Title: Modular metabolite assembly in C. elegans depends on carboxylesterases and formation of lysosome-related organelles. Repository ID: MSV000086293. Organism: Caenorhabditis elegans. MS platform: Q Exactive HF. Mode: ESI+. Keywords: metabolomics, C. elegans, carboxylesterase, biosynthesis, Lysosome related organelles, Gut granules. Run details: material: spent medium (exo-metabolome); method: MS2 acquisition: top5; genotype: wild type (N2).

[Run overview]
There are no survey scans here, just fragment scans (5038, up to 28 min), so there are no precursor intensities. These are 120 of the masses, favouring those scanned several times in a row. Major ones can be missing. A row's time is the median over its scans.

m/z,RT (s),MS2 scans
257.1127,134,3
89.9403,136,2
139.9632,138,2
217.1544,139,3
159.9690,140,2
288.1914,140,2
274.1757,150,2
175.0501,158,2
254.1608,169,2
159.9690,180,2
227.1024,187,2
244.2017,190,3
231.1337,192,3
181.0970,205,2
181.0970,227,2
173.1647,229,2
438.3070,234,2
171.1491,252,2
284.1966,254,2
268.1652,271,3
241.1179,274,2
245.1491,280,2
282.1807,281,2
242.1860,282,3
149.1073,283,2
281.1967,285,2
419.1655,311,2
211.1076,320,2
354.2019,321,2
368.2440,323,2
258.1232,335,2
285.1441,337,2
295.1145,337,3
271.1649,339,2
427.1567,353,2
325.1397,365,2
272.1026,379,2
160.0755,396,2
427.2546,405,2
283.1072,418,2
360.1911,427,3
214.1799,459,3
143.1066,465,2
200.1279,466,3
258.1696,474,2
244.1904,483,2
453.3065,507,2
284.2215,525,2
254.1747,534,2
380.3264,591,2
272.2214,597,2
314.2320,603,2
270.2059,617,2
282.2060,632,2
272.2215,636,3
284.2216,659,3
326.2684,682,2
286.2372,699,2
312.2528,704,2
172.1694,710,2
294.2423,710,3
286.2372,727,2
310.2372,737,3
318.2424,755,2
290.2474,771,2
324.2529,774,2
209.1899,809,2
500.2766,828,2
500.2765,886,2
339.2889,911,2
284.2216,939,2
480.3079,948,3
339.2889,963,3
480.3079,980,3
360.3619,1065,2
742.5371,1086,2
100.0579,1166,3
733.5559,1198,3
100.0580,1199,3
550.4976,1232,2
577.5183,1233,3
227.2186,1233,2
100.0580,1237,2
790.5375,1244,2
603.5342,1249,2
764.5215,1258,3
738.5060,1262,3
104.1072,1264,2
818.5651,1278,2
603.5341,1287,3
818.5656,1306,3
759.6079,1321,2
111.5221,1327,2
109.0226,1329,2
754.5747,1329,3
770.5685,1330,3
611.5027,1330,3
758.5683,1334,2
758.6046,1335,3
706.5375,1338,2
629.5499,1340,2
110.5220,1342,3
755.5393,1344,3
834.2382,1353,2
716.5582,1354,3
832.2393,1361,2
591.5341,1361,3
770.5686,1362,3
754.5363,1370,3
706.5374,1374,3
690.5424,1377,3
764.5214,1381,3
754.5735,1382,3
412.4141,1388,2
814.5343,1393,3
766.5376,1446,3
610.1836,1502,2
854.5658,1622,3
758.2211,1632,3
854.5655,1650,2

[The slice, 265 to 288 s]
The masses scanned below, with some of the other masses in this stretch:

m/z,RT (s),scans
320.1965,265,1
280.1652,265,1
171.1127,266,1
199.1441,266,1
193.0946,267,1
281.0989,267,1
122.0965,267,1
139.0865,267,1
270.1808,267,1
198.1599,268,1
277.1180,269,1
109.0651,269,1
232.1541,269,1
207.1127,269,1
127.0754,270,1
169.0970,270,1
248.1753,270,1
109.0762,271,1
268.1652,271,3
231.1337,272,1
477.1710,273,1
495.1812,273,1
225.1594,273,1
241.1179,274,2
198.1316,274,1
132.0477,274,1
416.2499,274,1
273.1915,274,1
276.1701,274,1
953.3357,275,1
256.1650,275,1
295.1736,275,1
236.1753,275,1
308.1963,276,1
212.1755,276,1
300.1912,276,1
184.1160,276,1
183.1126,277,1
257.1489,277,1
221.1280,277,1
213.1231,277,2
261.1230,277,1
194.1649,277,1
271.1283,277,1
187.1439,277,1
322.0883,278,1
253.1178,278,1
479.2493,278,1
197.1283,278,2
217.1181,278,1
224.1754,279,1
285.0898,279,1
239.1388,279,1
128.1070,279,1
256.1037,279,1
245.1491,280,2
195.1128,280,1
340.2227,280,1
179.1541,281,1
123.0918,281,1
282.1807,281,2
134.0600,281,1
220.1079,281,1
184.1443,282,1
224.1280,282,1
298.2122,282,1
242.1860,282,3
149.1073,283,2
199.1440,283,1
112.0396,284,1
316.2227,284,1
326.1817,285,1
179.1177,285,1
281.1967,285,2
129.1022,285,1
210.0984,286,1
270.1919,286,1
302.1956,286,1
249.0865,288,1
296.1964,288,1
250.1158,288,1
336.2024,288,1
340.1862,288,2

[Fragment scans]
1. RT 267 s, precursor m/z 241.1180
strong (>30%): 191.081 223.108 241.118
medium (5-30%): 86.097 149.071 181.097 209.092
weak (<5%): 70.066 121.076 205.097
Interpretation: Likely formula C11H16N2O4 ([M+H]+, ion C11H17N2O4+). Estimated probability 0.90.
Assigned peaks: 241.118 C11H17N2O4+ (precursor); 223.108 C11H15N2O3+ (loss of H2O); 209.092 C10H13N2O3+ (loss of CH4O); 191.081 C10H11N2O2+; 181.097 C9H13N2O2+ (loss of C2H4O2); 149.071 C8H9N2O+ (loss of C3H8O3); 121.076 C7H9N2+; 86.097 C5H12N+; 70.066 C4H8N+

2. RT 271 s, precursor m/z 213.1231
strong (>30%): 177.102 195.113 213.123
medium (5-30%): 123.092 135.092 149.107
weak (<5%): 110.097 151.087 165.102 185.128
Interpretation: Likely formula C10H16N2O3 ([M+H]+, ion C10H17N2O3+). Estimated probability 0.98.
Assigned peaks: 213.123 C10H17N2O3+ (precursor); 195.113 C10H15N2O2+ (loss of H2O); 185.128 C9H17N2O2+ (loss of CO); 177.102 C10H13N2O+ (loss of 2 H2O); 165.102 C9H13N2O+ (loss of CH4O2); 151.087 C8H11N2O+ (loss of C2H6O2); 149.107 C9H13N2+ (loss of CH2O2 + H2O); 135.092 C8H11N2+ (loss of C2H6O3); 123.092 C7H11N2+ (loss of C3H6O3); 110.097 C7H12N+
Possible structures for C10H16N2O3 [M+H]+ (probability): 8% Cc1cnc(C)c(CC(O)C(O)CO)n1 (in silico); 7% 4-(5,6-dimethylpyrazin-2-yl)butane-1,2,3-triol, Cc1ncc(CC(O)C(O)CO)nc1C; 4% Cc1cnc(CC(O)C(O)CO)c(C)n1 (in silico); 81% none of these

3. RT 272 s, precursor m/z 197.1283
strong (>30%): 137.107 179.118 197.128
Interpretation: Likely formula C10H16N2O2 ([M+H]+, ion C10H17N2O2+). Estimated probability 0.93.
Assigned peaks: 197.128 C10H17N2O2+ (precursor); 179.118 C10H15N2O+ (loss of H2O); 137.107 C8H13N2+ (loss of C2H4O2)

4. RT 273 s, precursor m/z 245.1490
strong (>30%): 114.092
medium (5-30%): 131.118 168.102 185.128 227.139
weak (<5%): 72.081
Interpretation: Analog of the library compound (CCCC(=O)NCCCCNC(C)=O); mass difference +43.9898, +CO2. Likely C11H20N2O4, observed as [M+H]+. Treat the relationship as a lead only.
Assigned peaks: 227.139 C11H19N2O3+ (loss of H2O); 185.128 C9H17N2O2+ (loss of C2H4O2); 168.102 C9H14NO2+ (loss of C2H7NO2); 131.118 C6H15N2O+; 114.092 C6H12NO+; 72.081 C4H10N+

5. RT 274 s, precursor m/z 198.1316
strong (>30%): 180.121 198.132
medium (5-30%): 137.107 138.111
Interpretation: Ion formula C10H17N2O2+; adduct and structure open. The selected precursor is its M+1 isotope peak.

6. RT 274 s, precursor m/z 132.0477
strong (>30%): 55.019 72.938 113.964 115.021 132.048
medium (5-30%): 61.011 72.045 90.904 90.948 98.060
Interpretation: Tentative composition C5H10NOS+. Possibly formed in the source. Estimated probability 0.75.
Assigned peaks: 132.048 C5H10NOS+ (precursor); 115.021 C5H7OS+ (loss of NH3); 98.060 C5H8NO+ (loss of H2S); 72.045 C3H6NO+ (loss of C2H4S); 61.011 C2H5S+ (loss of C3H5NO); 55.019 C3H3O+ (loss of C2H7NS)

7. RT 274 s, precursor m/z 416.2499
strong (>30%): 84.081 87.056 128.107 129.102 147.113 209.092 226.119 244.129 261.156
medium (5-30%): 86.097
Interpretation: Likely formula C18H33N5O6 ([M+H]+, ion C18H34N5O6+). Estimated probability 1.00.
Assigned peaks: 261.156 C10H21N4O4+; 226.119 C10H16N3O3+; 209.092 C10H13N2O3+; 147.113 C6H15N2O2+; 129.102 C6H13N2O+; 128.107 C7H14NO+; 87.056 C3H7N2O+; 86.097 C5H12N+; 84.081 C5H10N+

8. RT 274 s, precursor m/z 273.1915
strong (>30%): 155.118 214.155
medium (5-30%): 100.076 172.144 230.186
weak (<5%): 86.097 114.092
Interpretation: Tentative composition C12H25N4O3+. Estimated probability 0.79.
Assigned peaks: 230.186 C11H24N3O2+ (loss of HNCO); 214.155 C10H20N3O2+ (loss of C2H5NO); 172.144 C8H18N3O+; 155.118 C8H15N2O+; 100.076 C5H10NO+; 86.097 C5H12N+

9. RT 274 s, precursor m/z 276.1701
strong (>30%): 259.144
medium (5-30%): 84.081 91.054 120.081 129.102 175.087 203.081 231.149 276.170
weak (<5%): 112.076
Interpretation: Ion formula C15H22N3O2+; adduct and structure open. Estimated probability 0.99.
Assigned peaks: 276.170 C15H22N3O2+ (precursor); 259.144 C15H19N2O2+ (loss of NH3); 231.149 C14H19N2O+ (loss of CH3NO); 203.081 C11H11N2O2+ (loss of C4H11N); 175.087 C10H11N2O+; 129.102 C6H13N2O+; 120.081 C8H10N+; 91.054 C7H7+; 84.081 C5H10N+
Possible structures for C15H21N3O2 [M+H]+ (probability): 35% 3-(4-aminobutyl)-6-benzylpiperazine-2,5-dione, NCCCCC1NC(=O)C(Cc2ccccc2)NC1=O; 65% none of these

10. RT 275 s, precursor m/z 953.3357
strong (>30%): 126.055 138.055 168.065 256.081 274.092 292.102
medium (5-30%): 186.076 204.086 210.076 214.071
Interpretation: Low-mass fragments fit 138.055 C7H8NO2+, 126.055 C6H8NO2+.

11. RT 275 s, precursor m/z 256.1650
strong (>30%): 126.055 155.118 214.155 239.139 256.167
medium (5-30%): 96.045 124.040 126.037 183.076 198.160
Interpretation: Ion formula C12H22N3O3+; adduct and structure open. Estimated probability 0.91.
Assigned peaks: 256.167 C12H22N3O3+ (precursor); 239.139 C12H19N2O3+ (loss of NH3); 214.155 C10H20N3O2+ (loss of C2H2O); 198.160 C10H20N3O+ (loss of C2H2O2); 183.076 C8H11N2O3+ (loss of C4H11N); 155.118 C8H15N2O+; 126.055 C6H8NO2+; 124.040 C6H6NO2+; 96.045 C5H6NO+

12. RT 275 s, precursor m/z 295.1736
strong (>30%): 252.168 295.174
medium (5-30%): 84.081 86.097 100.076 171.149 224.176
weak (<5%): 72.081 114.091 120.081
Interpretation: Tentative composition C12H24N4NaO3+. This ion alone may not settle the call.

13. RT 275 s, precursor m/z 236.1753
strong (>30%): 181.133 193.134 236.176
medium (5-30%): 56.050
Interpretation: Likely formula C13H21N3O ([M+H]+, ion C13H22N3O+). Estimated probability 0.94.
Assigned peaks: 236.176 C13H22N3O+ (precursor); 193.134 C11H17N2O+ (loss of C2H5N); 181.133 C10H17N2O+ (loss of C3H5N); 56.050 C3H6N+

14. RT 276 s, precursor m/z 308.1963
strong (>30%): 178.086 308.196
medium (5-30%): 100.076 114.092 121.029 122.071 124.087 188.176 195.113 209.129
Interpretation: Likely formula C16H25N3O3 ([M+H]+, ion C16H26N3O3+). Estimated probability 0.95. Class: Benzene and substituted derivatives.
Assigned peaks: 308.196 C16H26N3O3+ (precursor); 209.129 C11H17N2O2+ (loss of C5H9NO); 195.113 C10H15N2O2+; 188.176 C9H22N3O+; 178.086 C10H12NO2+; 124.087 C6H10N3+; 122.071 C6H8N3+; 121.029 C7H5O2+; 114.092 C6H12NO+; 100.076 C5H10NO+
Possible structures for C16H25N3O3 [M+H]+ (probability): 8% CC(=O)NCCCCNCCCNC(=O)c1ccc(O)cc1 (in silico); 8% CC(=O)NCCCCNCCCNC(=O)c1ccccc1O (in silico); 84% none of these

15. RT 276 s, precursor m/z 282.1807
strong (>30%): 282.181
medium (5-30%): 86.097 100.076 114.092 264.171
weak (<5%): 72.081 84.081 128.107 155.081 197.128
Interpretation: Tentative composition C14H24N3O3+. Estimated probability 0.65.
Assigned peaks: 282.181 C14H24N3O3+ (precursor); 264.171 C14H22N3O2+ (loss of H2O); 197.128 C10H17N2O2+ (loss of C4H7NO); 155.081 C7H11N2O2+; 128.107 C7H14NO+; 114.092 C6H12NO+; 100.076 C5H10NO+; 86.097 C5H12N+; 84.081 C5H10N+; 72.081 C4H10N+

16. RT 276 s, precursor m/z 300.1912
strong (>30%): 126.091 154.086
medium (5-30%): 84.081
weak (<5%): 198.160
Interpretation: Likely formula C14H25N3O4 ([M+H]+, ion C14H26N3O4+). Estimated probability 0.73.
Assigned peaks: 154.086 C8H12NO2+; 126.091 C7H12NO+; 84.081 C5H10N+

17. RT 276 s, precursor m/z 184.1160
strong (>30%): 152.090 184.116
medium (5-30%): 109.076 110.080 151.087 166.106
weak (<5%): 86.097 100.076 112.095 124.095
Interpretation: Ion formula C9H15N2O2+; adduct and structure open. The selected precursor is its M+1 isotope peak.

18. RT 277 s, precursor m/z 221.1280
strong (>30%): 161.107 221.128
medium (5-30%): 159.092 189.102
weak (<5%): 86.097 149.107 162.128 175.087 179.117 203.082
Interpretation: Likely formula C12H16N2O2 ([M+H]+, ion C12H17N2O2+). Estimated probability 0.72.
Assigned peaks: 221.128 C12H17N2O2+ (precursor); 189.102 C11H13N2O+ (loss of CH4O); 175.087 C10H11N2O+ (loss of C2H6O); 162.128 C11H16N+ (loss of CHNO2); 161.107 C10H13N2+ (loss of C2H4O2); 159.092 C10H11N2+ (loss of C2H6O2); 149.107 C9H13N2+ (loss of C3H4O2); 86.097 C5H12N+

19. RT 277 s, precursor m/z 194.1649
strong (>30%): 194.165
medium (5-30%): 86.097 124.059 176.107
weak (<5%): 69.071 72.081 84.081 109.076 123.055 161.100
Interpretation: Likely formula C11H19N3 ([M+H]+, ion C11H20N3+). Estimated probability 0.75.
Assigned peaks: 194.165 C11H20N3+ (precursor); 109.076 C6H9N2+ (loss of C5H11N); 86.097 C5H12N+; 84.081 C5H10N+; 72.081 C4H10N+; 69.071 C5H9+

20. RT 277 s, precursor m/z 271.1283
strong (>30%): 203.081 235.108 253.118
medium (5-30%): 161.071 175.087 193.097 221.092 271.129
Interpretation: Likely formula C12H18N2O5 ([M+H]+, ion C12H19N2O5+). Estimated probability 0.84.
Assigned peaks: 271.129 C12H19N2O5+ (precursor); 235.108 C12H15N2O3+ (loss of 2 H2O); 221.092 C11H13N2O3+; 203.081 C11H11N2O2+; 193.097 C10H13N2O2+ (loss of C2H6O3); 175.087 C10H11N2O+; 161.071 C9H9N2O+

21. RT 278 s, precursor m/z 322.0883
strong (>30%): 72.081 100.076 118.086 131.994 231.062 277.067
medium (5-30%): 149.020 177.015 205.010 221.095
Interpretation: Tentative composition C11H20N3O4S2+. Estimated probability 0.50.
Assigned peaks: 231.062 C9H15N2OS2+ (loss of C2H5NO3); 221.095 C8H17N2O3S+; 205.010 C6H9N2O2S2+; 177.015 C5H9N2OS2+; 149.020 C4H9N2S2+; 131.994 C4H6NS2+; 118.086 C5H12NO2+; 100.076 C5H10NO+; 72.081 C4H10N+

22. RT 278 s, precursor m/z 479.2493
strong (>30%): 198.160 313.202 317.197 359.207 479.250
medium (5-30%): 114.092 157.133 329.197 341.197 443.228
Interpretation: Candidate ion formulas, none certain: C23H35N4O7+ 0.50. Top candidate: [M+H]+ of C23H34N4O7. Under C23H35N4O7+: assigned ions: 359.207 C18H31O7+, 341.197 C18H29O6+, 329.197 C17H29O6+, 317.197 C16H29O6+, 313.202 C17H29O5+, 198.160 C10H20N3O+, 157.133 C8H17N2O+, 114.092 C6H12NO+. Precursor loses C6H10O5 to 317.197.

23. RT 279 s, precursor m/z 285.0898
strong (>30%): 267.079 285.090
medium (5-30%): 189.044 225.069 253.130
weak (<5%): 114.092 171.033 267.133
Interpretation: Precursor loses H2O to 267.079, C2H4O2 to 225.069.

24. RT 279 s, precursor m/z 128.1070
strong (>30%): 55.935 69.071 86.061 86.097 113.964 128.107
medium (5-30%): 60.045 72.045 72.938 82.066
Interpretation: Ion formula C7H14NO+; adduct and structure open. Possibly formed in the source. Estimated probability 1.00.
Assigned peaks: 128.107 C7H14NO+ (precursor); 86.097 C5H12N+ (loss of C2H2O); 86.061 C4H8NO+ (loss of C3H6); 82.066 C5H8N+ (loss of C2H6O); 72.045 C3H6NO+ (loss of C4H8); 69.071 C5H9+ (loss of C2H5NO); 60.045 C2H6NO+ (loss of C5H8)

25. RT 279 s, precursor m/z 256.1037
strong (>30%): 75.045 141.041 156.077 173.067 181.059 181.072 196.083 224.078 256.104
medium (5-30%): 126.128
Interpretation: Likely formula C9H13N5O4 ([M+H]+, ion C9H14N5O4+). Estimated probability 0.80.
Assigned peaks: 256.104 C9H14N5O4+ (precursor); 224.078 C8H10N5O3+ (loss of CH4O); 196.083 C7H10N5O2+ (loss of C2H4O2); 181.072 C7H9N4O2+ (loss of C2H5NO2); 181.059 C6H7N5O2+•; 173.067 C5H9N4O3+ (loss of C4H5NO); 156.077 C6H10N3O2+; 141.041 C4H5N4O2+; 75.045 C3H7O2+

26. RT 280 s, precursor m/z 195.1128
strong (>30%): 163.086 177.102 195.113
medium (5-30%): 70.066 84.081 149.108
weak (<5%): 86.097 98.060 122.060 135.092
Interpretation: Ion formula C10H15N2O2+; adduct and structure open. Estimated probability 0.96.
Assigned peaks: 195.113 C10H15N2O2+ (precursor); 177.102 C10H13N2O+ (loss of H2O); 163.086 C9H11N2O+ (loss of CH4O); 149.108 C9H13N2+ (loss of CH2O2); 135.092 C8H11N2+ (loss of C2H4O2); 122.060 C7H8NO+ (loss of C3H7NO); 98.060 C5H8NO+ (loss of C5H7NO); 86.097 C5H12N+; 84.081 C5H10N+; 70.066 C4H8N+
Possible structures (probability): 29% O=C1C2CCCN2C(=O)C2CCCN12 as [M+H]+; 6% Laccarin, CC(O)=C1C(O)=NC2C1=NCCC2C as [M+H]+; 4% C#CCCC(=O)NC1CCCNC1=O as [M+H]+ (in silico); 4% Pro-Pro, O=C(O)C1CCCN1C(=O)C1CCCN1 as [M+H-H2O]+; 3% C=CCC1NC(=O)C2CCCN2C1=O as [M+H]+; 54% none of these

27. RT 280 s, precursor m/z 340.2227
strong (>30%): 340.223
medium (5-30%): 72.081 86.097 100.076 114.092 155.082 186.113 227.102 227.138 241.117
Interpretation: Likely formula C17H29N3O4 ([M+H]+, ion C17H30N3O4+). Estimated probability 0.80.
Assigned peaks: 340.223 C17H30N3O4+ (precursor); 227.102 C10H15N2O4+; 186.113 C9H16NO3+; 155.082 C7H11N2O2+; 114.092 C6H12NO+; 100.076 C5H10NO+; 86.097 C5H12N+; 72.081 C4H10N+

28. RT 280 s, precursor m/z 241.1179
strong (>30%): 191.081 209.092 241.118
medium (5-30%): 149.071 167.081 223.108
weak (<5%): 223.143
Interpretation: Likely formula C11H16N2O4 ([M+H]+, ion C11H17N2O4+). Estimated probability 0.89.
Assigned peaks: 241.118 C11H17N2O4+ (precursor); 223.108 C11H15N2O3+ (loss of H2O); 209.092 C10H13N2O3+ (loss of CH4O); 191.081 C10H11N2O2+; 167.081 C8H11N2O2+ (loss of C3H6O2); 149.071 C8H9N2O+ (loss of C3H8O3)

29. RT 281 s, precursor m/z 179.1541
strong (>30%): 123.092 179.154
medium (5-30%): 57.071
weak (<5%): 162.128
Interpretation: Ion formula C11H19N2+; adduct and structure open. Estimated probability 1.00.
Assigned peaks: 179.154 C11H19N2+ (precursor); 123.092 C7H11N2+ (loss of C4H8); 57.071 C4H9+

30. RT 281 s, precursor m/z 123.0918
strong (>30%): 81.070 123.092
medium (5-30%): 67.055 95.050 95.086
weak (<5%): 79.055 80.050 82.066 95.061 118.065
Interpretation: Ion formula C7H11N2+; adduct and structure open. Estimated probability 1.00.
Assigned peaks: 123.092 C7H11N2+ (precursor); 95.061 C5H7N2+ (loss of C2H4); 82.066 C5H8N+ (loss of C2H3N); 81.070 C6H9+ (loss of CH2N2); 80.050 C5H6N+ (loss of C2H5N); 79.055 C6H7+ (loss of CH4N2); 67.055 C5H7+ (loss of C2H4N2)

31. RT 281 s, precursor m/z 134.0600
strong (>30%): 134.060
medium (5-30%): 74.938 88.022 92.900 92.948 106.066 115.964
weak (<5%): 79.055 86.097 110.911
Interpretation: Ion formula C8H8NO+; adduct and structure open.

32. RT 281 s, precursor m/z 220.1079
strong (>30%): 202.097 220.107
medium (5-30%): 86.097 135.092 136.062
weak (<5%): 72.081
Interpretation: Ion formula C11H14N3O2+; adduct and structure open. Estimated probability 0.99.
Assigned peaks: 220.107 C11H14N3O2+ (precursor); 202.097 C11H12N3O+ (loss of H2O); 135.092 C8H11N2+ (loss of C3H3NO2)

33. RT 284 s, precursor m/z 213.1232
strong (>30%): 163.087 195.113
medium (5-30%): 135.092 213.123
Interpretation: Likely formula C10H16N2O3 ([M+H]+, ion C10H17N2O3+). Estimated probability 0.92.
Assigned peaks: 213.123 C10H17N2O3+ (precursor); 195.113 C10H15N2O2+ (loss of H2O); 163.087 C9H11N2O+; 135.092 C8H11N2+ (loss of C2H6O3)

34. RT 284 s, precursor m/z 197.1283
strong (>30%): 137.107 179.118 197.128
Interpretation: Likely formula C10H16N2O2 ([M+H]+, ion C10H17N2O2+). Estimated probability 0.92.
Assigned peaks: 197.128 C10H17N2O2+ (precursor); 179.118 C10H15N2O+ (loss of H2O); 137.107 C8H13N2+ (loss of C2H4O2)

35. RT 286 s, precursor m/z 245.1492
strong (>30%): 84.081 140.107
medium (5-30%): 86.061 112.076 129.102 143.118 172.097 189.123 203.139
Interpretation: Likely formula C11H20N2O4 ([M+H]+, ion C11H21N2O4+). Estimated probability 0.97.
Assigned peaks: 203.139 C9H19N2O3+ (loss of C2H2O); 189.123 C8H17N2O3+ (loss of C3H4O); 172.097 C8H14NO3+ (loss of C3H7NO); 143.118 C7H15N2O+; 140.107 C8H14NO+; 129.102 C6H13N2O+; 112.076 C6H10NO+; 86.061 C4H8NO+; 84.081 C5H10N+
Possible structures for C11H20N2O4 [M+H]+ (probability): 22% 2-acetamido-6-(propanoylamino)hexanoic acid, CCC(=O)NCCCCC(NC(C)=O)C(=O)O (in silico); 78% none of these

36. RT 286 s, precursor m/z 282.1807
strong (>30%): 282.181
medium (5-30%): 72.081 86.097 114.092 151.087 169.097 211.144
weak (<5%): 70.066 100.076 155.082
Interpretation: Likely formula C14H23N3O3 ([M+H]+, ion C14H24N3O3+). Estimated probability 0.83.
Assigned peaks: 282.181 C14H24N3O3+ (precursor); 211.144 C11H19N2O2+ (loss of C3H5NO); 169.097 C8H13N2O2+; 155.082 C7H11N2O2+; 151.087 C8H11N2O+; 114.092 C6H12NO+; 100.076 C5H10NO+; 86.097 C5H12N+; 72.081 C4H10N+; 70.066 C4H8N+

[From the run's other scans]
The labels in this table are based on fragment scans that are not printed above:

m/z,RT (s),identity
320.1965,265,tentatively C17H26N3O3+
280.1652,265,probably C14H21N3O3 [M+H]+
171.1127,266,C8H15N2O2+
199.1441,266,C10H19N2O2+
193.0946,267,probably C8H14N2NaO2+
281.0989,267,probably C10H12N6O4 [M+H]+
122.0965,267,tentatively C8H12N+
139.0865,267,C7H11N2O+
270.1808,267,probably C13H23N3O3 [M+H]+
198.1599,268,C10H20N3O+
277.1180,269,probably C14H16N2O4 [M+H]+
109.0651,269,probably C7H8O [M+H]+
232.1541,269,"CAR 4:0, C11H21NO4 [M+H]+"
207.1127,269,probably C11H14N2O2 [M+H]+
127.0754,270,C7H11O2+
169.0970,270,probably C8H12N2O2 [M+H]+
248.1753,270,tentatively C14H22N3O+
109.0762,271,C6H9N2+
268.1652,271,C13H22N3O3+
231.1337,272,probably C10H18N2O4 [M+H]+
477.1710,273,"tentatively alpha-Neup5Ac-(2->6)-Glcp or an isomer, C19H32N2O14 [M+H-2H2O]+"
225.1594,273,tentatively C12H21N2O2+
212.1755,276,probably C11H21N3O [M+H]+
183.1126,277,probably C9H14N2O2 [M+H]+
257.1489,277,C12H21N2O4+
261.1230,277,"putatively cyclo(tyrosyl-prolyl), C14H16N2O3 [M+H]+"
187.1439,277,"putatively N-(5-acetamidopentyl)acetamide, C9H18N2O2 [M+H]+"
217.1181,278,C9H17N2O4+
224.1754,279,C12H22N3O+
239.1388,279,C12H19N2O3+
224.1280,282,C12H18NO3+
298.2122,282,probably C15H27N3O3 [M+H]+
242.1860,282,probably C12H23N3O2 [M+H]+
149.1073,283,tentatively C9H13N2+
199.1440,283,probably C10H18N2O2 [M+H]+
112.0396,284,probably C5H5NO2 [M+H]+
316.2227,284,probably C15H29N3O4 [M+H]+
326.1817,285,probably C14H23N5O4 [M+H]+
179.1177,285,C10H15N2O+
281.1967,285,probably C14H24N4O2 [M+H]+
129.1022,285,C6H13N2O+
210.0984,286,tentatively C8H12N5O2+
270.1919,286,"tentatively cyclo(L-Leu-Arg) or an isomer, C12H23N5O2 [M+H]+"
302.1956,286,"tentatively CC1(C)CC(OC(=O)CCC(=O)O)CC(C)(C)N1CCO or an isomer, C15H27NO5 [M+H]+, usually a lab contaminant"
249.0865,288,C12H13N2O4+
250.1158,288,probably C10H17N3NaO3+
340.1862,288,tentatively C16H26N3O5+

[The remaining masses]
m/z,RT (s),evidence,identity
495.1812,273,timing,probably [M+H-H2O]+ of the molecule that gives 477.1710 (tentatively alpha-Neup5Ac-(2->6)-Glcp or an isomer)
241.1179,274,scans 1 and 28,probably C11H16N2O4 [M+H]+
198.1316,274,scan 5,perhaps an isotope peak of C10H17N2O2+
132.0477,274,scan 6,tentatively C5H10NOS+
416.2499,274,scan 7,probably C18H33N5O6 [M+H]+
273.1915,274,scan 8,tentatively C12H25N4O3+
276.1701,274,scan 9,C15H22N3O2+
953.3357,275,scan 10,unassigned
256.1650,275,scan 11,C12H22N3O3+
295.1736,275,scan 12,tentatively C12H24N4NaO3+
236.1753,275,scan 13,probably C13H21N3O [M+H]+
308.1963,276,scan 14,probably C16H25N3O3 [M+H]+
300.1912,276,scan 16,probably C14H25N3O4 [M+H]+
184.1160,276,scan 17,perhaps an isotope peak of C9H15N2O2+
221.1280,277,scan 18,probably C12H16N2O2 [M+H]+
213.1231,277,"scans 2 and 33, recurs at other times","probably C10H16N2O3 [M+H]+ (perhaps background, or a peak's tail)"
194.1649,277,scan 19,probably C11H19N3 [M+H]+
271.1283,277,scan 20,probably C12H18N2O5 [M+H]+
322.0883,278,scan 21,tentatively C11H20N3O4S2+
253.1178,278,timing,probably [M+H-H2O]+ of the molecule that gives 271.1283 (C12H18N2O5)
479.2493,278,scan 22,unassigned
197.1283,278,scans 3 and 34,probably C10H16N2O2 [M+H]+
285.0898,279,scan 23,unassigned
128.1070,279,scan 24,C7H14NO+
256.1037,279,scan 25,probably C9H13N5O4 [M+H]+
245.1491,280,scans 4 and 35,probably C11H20N2O4 [M+H]+
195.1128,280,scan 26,C10H15N2O2+
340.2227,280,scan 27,probably C17H29N3O4 [M+H]+
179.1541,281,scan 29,C11H19N2+
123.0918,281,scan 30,C7H11N2+
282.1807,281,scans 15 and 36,probably C14H23N3O3 [M+H]+
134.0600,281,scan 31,probably C8H8NO+
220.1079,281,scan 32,C11H14N3O2+
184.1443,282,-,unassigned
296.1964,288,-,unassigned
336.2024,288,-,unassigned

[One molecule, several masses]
- At 273 s, 2 masses probably come from one molecule, tentatively alpha-Neup5Ac-(2->6)-Glcp or an isomer (C19H32N2O14): 477.1710 [M+H-2H2O]+ and 495.1812 [M+H-H2O]+.
- At 277 s, 2 masses probably come from one molecule, C12H18N2O5: 271.1283 [M+H]+ and 253.1178 [M+H-H2O]+.